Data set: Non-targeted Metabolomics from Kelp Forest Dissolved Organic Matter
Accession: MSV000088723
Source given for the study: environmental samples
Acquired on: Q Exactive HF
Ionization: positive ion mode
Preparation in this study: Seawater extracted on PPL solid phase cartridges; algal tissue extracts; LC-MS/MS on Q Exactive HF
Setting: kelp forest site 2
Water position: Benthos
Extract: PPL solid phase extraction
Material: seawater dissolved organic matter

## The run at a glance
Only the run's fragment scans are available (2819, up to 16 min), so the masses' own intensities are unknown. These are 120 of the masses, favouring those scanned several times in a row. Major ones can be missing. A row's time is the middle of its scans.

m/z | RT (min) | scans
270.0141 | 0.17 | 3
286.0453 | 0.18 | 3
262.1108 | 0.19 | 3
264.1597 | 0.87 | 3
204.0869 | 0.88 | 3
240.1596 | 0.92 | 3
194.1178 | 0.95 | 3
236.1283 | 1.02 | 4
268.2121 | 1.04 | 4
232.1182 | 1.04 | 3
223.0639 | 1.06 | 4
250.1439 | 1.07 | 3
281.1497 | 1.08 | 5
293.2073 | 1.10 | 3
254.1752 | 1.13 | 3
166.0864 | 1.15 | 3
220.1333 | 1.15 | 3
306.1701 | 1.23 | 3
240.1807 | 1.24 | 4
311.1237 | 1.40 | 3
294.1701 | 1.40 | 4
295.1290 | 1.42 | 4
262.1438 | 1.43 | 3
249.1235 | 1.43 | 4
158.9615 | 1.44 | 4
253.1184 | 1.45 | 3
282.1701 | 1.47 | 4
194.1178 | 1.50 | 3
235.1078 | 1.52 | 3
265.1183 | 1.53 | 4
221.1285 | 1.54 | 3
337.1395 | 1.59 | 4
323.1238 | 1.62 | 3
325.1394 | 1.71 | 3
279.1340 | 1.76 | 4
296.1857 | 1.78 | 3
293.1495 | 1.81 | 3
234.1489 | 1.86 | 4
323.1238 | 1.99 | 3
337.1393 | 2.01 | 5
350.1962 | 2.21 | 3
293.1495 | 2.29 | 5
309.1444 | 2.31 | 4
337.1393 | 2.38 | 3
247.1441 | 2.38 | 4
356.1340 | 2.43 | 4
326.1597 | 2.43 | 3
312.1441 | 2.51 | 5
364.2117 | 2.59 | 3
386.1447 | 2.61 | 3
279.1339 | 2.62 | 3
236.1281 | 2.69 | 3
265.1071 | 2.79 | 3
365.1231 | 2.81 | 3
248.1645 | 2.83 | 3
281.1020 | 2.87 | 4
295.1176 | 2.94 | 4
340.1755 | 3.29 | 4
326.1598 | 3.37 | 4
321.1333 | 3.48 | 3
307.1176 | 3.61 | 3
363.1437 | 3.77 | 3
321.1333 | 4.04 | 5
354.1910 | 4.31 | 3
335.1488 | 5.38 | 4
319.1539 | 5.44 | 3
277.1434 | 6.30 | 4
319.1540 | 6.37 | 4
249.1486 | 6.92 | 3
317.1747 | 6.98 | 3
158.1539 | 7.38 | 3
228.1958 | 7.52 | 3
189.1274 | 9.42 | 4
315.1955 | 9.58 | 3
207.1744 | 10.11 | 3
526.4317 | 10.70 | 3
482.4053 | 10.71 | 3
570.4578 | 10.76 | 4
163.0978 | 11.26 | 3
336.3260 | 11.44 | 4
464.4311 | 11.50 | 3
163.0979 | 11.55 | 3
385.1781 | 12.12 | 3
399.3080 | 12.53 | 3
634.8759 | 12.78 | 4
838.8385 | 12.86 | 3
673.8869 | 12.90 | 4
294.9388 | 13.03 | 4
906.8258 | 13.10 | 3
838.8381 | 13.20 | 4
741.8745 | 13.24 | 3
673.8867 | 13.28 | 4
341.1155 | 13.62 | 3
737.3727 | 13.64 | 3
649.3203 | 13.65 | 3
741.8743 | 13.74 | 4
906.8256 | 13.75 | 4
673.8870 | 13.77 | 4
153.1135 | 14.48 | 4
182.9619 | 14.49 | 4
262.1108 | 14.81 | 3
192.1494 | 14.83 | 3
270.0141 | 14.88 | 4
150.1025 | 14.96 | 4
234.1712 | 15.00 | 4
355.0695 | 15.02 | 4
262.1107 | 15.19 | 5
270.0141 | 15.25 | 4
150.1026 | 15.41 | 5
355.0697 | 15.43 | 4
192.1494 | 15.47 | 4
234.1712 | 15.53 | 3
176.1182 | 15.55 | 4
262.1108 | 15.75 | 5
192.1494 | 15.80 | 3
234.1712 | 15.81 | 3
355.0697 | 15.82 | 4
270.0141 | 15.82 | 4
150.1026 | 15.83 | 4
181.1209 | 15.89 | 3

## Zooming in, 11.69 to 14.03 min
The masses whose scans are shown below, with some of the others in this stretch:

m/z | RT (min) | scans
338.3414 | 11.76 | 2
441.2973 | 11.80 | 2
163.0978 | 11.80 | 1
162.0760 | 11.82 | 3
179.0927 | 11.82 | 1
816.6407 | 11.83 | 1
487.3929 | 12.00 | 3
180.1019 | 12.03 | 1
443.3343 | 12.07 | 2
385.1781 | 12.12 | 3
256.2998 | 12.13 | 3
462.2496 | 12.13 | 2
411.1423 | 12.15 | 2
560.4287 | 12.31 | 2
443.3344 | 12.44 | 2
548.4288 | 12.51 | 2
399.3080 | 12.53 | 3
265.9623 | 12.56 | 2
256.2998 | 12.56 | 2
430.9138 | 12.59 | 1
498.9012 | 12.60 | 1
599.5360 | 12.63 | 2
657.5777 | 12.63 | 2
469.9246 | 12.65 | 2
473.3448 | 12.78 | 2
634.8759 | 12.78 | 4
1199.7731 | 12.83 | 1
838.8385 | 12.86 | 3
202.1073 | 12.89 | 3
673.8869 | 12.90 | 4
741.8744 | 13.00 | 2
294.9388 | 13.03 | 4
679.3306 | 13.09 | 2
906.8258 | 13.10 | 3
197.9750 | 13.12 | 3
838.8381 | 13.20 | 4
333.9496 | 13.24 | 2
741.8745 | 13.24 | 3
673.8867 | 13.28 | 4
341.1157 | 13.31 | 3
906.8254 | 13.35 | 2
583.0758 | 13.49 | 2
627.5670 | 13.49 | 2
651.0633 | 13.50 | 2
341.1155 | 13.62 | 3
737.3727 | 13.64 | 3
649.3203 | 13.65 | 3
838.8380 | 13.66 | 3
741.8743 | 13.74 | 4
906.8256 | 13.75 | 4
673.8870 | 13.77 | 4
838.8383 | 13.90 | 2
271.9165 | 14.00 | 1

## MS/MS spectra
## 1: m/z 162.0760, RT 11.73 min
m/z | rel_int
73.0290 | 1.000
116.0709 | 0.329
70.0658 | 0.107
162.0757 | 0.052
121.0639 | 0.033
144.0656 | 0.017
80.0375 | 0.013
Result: Ion formula C6H12NO4+; adduct and structure open.
Peaks:
- 70.0658: C4H8N+
- 73.0290: C3H5O2+
- 116.0709: C5H10NO2+
- 162.0757: C6H12NO4+ precursor

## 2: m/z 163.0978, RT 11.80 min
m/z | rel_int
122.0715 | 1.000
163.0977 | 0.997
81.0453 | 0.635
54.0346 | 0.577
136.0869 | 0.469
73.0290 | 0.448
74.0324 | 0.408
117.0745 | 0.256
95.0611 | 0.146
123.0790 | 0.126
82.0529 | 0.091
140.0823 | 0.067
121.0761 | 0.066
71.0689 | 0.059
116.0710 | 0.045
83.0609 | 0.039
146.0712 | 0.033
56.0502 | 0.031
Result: Ion formula C8H11N4+; adduct and structure open.
Peaks:
- 54.0346: C3H4N+
- 81.0453: C4H5N2+
- 95.0611: C5H7N2+
- 121.0761: C7H9N2+
- 122.0715: C6H8N3+
- 123.0790: C6H9N3+•
- 136.0869: C7H10N3+
- 163.0977: C8H11N4+ precursor

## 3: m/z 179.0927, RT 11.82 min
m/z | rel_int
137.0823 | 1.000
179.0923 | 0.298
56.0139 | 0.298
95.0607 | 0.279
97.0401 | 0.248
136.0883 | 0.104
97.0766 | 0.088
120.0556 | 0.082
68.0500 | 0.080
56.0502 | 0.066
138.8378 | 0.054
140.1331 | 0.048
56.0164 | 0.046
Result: Ion formula C8H11N4O+; adduct and structure open.
Structure candidates for C8H10N4O [M+H]+, most likely first:
- 5-methyl-3-[(5-methylpyrazol-1-yl)methyl]-1,2,4-oxadiazole, Cc1nc(Cn2nccc2C)no1 0.05
- 5-methyl-3-[(4-methylpyrazol-1-yl)methyl]-1,2,4-oxadiazole, Cc1cnn(Cc2noc(C)n2)c1 0.05
- none of these 0.90
Peaks:
- 56.0139: C2H2NO+
- 56.0502: C3H6N+
- 68.0500: C4H6N+
- 95.0607: C5H7N2+
- 97.0401: C4H5N2O+
- 97.0766: C5H9N2+
- 120.0556: C6H6N3+
- 137.0823: C6H9N4+
- 179.0923: C8H11N4O+ precursor

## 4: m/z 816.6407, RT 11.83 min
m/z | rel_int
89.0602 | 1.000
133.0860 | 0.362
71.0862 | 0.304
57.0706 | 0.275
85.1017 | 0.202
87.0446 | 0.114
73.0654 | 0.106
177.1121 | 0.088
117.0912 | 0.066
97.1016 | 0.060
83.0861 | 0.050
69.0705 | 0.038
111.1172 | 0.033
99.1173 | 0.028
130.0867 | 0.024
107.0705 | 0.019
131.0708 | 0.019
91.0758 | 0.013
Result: Likely formula C42H86O13 ([M+NH4]+, ion C42H90NO13+). Likely class: Organooxygen compounds.
Structure candidates for C42H86O13 [M+NH4]+, most likely first:
- CCCCCCCCCCCCCCCCCCOCCOCCOCCOCCOCCOCCOCCOCCOCCOCCOCCOCCO 0.49
- none of these 0.51
Peaks:
- 57.0706: C4H9+
- 71.0862: C5H11+
- 73.0654: C4H9O+
- 83.0861: C6H11+
- 85.1017: C6H13+
- 87.0446: C4H7O2+
- 89.0602: C4H9O2+
- 97.1016: C7H13+
- 117.0912: C6H13O2+
- 133.0860: C6H13O3+
- 177.1121: C8H17O4+

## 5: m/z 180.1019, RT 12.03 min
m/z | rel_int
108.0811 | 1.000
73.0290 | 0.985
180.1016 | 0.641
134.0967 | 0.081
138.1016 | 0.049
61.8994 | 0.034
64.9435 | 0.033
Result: Ion formula C10H14NO2+; adduct and structure open.
Peaks:
- 73.0290: C3H5O2+
- 108.0811: C7H10N+
- 134.0967: C9H12N+
- 180.1016: C10H14NO2+ precursor

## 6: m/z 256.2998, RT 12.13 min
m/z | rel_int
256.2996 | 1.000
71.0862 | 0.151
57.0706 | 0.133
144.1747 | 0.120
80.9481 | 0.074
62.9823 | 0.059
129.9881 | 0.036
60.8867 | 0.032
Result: Ion formula C17H38N+; adduct and structure open.
Peaks:
- 57.0706: C4H9+
- 71.0862: C5H11+
- 144.1747: C9H22N+
- 256.2996: C17H38N+ precursor

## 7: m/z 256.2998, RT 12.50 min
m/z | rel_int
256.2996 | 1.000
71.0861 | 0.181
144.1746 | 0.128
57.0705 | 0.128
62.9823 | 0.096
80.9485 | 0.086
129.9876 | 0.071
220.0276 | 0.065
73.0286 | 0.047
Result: Ion formula C17H38N+; adduct and structure open.
Peaks:
- 57.0705: C4H9+
- 71.0861: C5H11+
- 144.1746: C9H22N+
- 256.2996: C17H38N+ precursor

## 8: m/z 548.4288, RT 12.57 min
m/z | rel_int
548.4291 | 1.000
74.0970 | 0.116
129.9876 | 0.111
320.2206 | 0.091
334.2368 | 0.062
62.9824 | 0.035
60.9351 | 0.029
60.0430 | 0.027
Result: Likely formula C31H59NO5 ([M+Na]+, ion C31H59NNaO5+). This ion alone may not settle the call.
Peaks:
- 74.0970: C4H12N+
- 320.2206: C17H31NNaO3+
- 334.2368: C18H33NNaO3+
- 548.4291: C31H59NNaO5+ precursor

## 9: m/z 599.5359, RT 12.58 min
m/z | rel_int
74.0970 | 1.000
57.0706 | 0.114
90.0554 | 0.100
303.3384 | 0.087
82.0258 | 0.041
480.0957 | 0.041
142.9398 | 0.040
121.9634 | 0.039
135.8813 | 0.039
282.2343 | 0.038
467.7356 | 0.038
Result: Ion formula probably C35H71N2O5+. This ion alone may not settle the call.
Peaks:
- 57.0706: C4H9+
- 74.0970: C4H12N+
- 90.0554: C3H8NO2+

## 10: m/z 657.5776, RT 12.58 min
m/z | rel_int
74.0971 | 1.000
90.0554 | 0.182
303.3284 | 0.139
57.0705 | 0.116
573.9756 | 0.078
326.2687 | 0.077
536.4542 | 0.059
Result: By mass alone: 90.0554 C3H8NO2+, 74.0971 C4H12N+. Tentative formulas, best first: C38H77N2O6+ 0.31. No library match.

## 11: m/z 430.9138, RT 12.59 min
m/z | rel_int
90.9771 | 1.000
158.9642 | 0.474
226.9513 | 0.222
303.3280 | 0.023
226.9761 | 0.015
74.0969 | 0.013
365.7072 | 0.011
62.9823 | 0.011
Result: Reads as salt cluster ion.

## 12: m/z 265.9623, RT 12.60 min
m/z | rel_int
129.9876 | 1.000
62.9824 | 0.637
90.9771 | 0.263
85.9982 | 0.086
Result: Reads as inorganic or metal-containing ion.

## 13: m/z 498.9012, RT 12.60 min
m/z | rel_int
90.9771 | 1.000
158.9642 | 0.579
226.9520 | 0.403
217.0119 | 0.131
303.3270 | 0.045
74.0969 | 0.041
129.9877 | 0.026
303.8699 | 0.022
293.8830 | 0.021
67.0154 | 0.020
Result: Reads as salt cluster ion.

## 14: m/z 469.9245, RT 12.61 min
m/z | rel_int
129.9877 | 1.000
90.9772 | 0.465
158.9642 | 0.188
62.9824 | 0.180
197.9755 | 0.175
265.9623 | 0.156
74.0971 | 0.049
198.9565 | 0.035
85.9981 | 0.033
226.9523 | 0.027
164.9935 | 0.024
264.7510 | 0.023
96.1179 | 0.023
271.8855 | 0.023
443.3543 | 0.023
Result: Reads as inorganic or metal-containing ion.

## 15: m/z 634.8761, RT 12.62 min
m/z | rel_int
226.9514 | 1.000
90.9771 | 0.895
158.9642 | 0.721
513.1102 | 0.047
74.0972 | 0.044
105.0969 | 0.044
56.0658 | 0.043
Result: Reads as salt cluster ion.

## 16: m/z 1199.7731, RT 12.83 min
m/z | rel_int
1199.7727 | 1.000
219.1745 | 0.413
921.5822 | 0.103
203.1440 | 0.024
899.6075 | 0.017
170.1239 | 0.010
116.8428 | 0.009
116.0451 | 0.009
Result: [M+Na]+ of C73H108O12: Antioxidant 1010, CC(C)(C)c1cc(CCC(=O)OCC(COC(=O)CCc2cc(C(C)(C)C)c(O)c(C(C)(C)C)c2)(COC(=O)CCc2cc(C(C)(C)C)c(O)c(C(C)(C)C)c2)COC(=O)CCc2cc(C(C)(C)C)c(O)c(C(C)(C)C)c2)cc(C(C)(C)C)c1O.
Structure candidates for C73H108O12 [M+Na]+, most likely first:
- Antioxidant 1010, CC(C)(C)c1cc(CCC(=O)OCC(COC(=O)CCc2cc(C(C)(C)C)c(O)c(C(C)(C)C)c2)(COC(=O)CCc2cc(C(C)(C)C)c(O)c(C(C)(C)C)c2)COC(=O)CCc2cc(C(C)(C)C)c(O)c(C(C)(C)C)c2)cc(C(C)(C)C)c1O 0.93
- none of these 0.07
Peaks:
- 203.1440: C14H19O+
- 219.1745: C15H23O+ (*Cc1cc(C(C)(C)C)c(O)c(C(C)(C)C)c1)
- 899.6075: C56H83O9+
- 1199.7727: C73H108NaO12+ precursor

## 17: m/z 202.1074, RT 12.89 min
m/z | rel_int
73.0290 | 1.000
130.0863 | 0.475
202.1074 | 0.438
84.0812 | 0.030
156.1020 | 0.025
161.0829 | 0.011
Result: Ion formula C9H16NO4+; adduct and structure open.
Peaks:
- 73.0290: C3H5O2+
- 130.0863: C6H12NO2+
- 202.1074: C9H16NO4+ precursor

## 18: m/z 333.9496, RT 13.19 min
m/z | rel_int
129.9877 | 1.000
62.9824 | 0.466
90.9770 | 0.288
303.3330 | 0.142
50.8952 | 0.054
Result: Reads as inorganic or metal-containing ion.

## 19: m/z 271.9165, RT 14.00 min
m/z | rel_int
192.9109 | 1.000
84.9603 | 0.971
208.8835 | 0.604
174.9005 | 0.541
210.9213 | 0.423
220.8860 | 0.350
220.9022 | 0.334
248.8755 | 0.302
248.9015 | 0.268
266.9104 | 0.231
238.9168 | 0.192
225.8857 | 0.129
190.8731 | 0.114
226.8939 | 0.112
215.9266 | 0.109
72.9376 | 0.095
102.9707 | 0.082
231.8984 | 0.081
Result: Reads as inorganic or metal-containing ion.

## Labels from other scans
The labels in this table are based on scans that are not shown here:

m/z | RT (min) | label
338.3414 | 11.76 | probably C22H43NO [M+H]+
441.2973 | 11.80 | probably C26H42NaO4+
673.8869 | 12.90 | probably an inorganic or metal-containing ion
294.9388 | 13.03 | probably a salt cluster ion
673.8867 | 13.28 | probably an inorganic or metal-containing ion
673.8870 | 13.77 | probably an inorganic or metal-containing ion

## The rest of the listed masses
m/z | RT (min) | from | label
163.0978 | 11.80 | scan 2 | C8H11N4+
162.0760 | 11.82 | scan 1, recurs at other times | C6H12NO4+ (perhaps background, or a peak's tail)
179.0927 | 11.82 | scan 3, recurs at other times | C8H11N4O+ (perhaps background, or a peak's tail)
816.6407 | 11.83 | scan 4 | probably C42H86O13 [M+NH4]+, in a PEG-type series, so probably a contaminant
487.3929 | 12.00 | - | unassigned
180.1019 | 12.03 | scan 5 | C10H14NO2+
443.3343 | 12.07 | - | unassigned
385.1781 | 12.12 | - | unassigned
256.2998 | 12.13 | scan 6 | C17H38N+
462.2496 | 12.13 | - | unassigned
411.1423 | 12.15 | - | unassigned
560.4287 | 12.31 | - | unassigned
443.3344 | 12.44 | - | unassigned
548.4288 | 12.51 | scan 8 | probably C31H59NO5 [M+Na]+
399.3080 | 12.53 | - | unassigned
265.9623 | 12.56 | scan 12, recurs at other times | probably an inorganic or metal-containing ion (perhaps background, or a peak's tail)
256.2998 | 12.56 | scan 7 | C17H38N+
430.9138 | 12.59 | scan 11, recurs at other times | probably a salt cluster ion (perhaps background, or a peak's tail)
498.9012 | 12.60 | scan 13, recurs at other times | probably a salt cluster ion (perhaps background, or a peak's tail)
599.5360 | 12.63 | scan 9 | tentatively C35H71N2O5+
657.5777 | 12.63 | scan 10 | unassigned
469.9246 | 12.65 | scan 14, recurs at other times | probably an inorganic or metal-containing ion (perhaps background, or a peak's tail)
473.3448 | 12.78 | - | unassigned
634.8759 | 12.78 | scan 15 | probably a salt cluster ion
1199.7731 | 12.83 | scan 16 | Antioxidant 1010, C73H108O12 [M+Na]+, usually a lab contaminant
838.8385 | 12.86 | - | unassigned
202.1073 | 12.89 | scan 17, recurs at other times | C9H16NO4+ (perhaps background, or a peak's tail)
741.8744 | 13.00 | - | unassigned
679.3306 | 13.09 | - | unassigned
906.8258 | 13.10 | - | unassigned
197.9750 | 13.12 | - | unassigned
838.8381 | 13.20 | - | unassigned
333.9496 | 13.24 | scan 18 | probably an inorganic or metal-containing ion
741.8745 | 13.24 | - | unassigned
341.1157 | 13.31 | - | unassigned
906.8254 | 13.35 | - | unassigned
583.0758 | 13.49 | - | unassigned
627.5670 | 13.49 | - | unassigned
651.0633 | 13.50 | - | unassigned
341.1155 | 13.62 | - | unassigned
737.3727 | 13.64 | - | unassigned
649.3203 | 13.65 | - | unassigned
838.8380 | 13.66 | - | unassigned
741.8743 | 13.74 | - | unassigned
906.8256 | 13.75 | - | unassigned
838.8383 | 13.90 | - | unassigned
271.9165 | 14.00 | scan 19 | probably an inorganic or metal-containing ion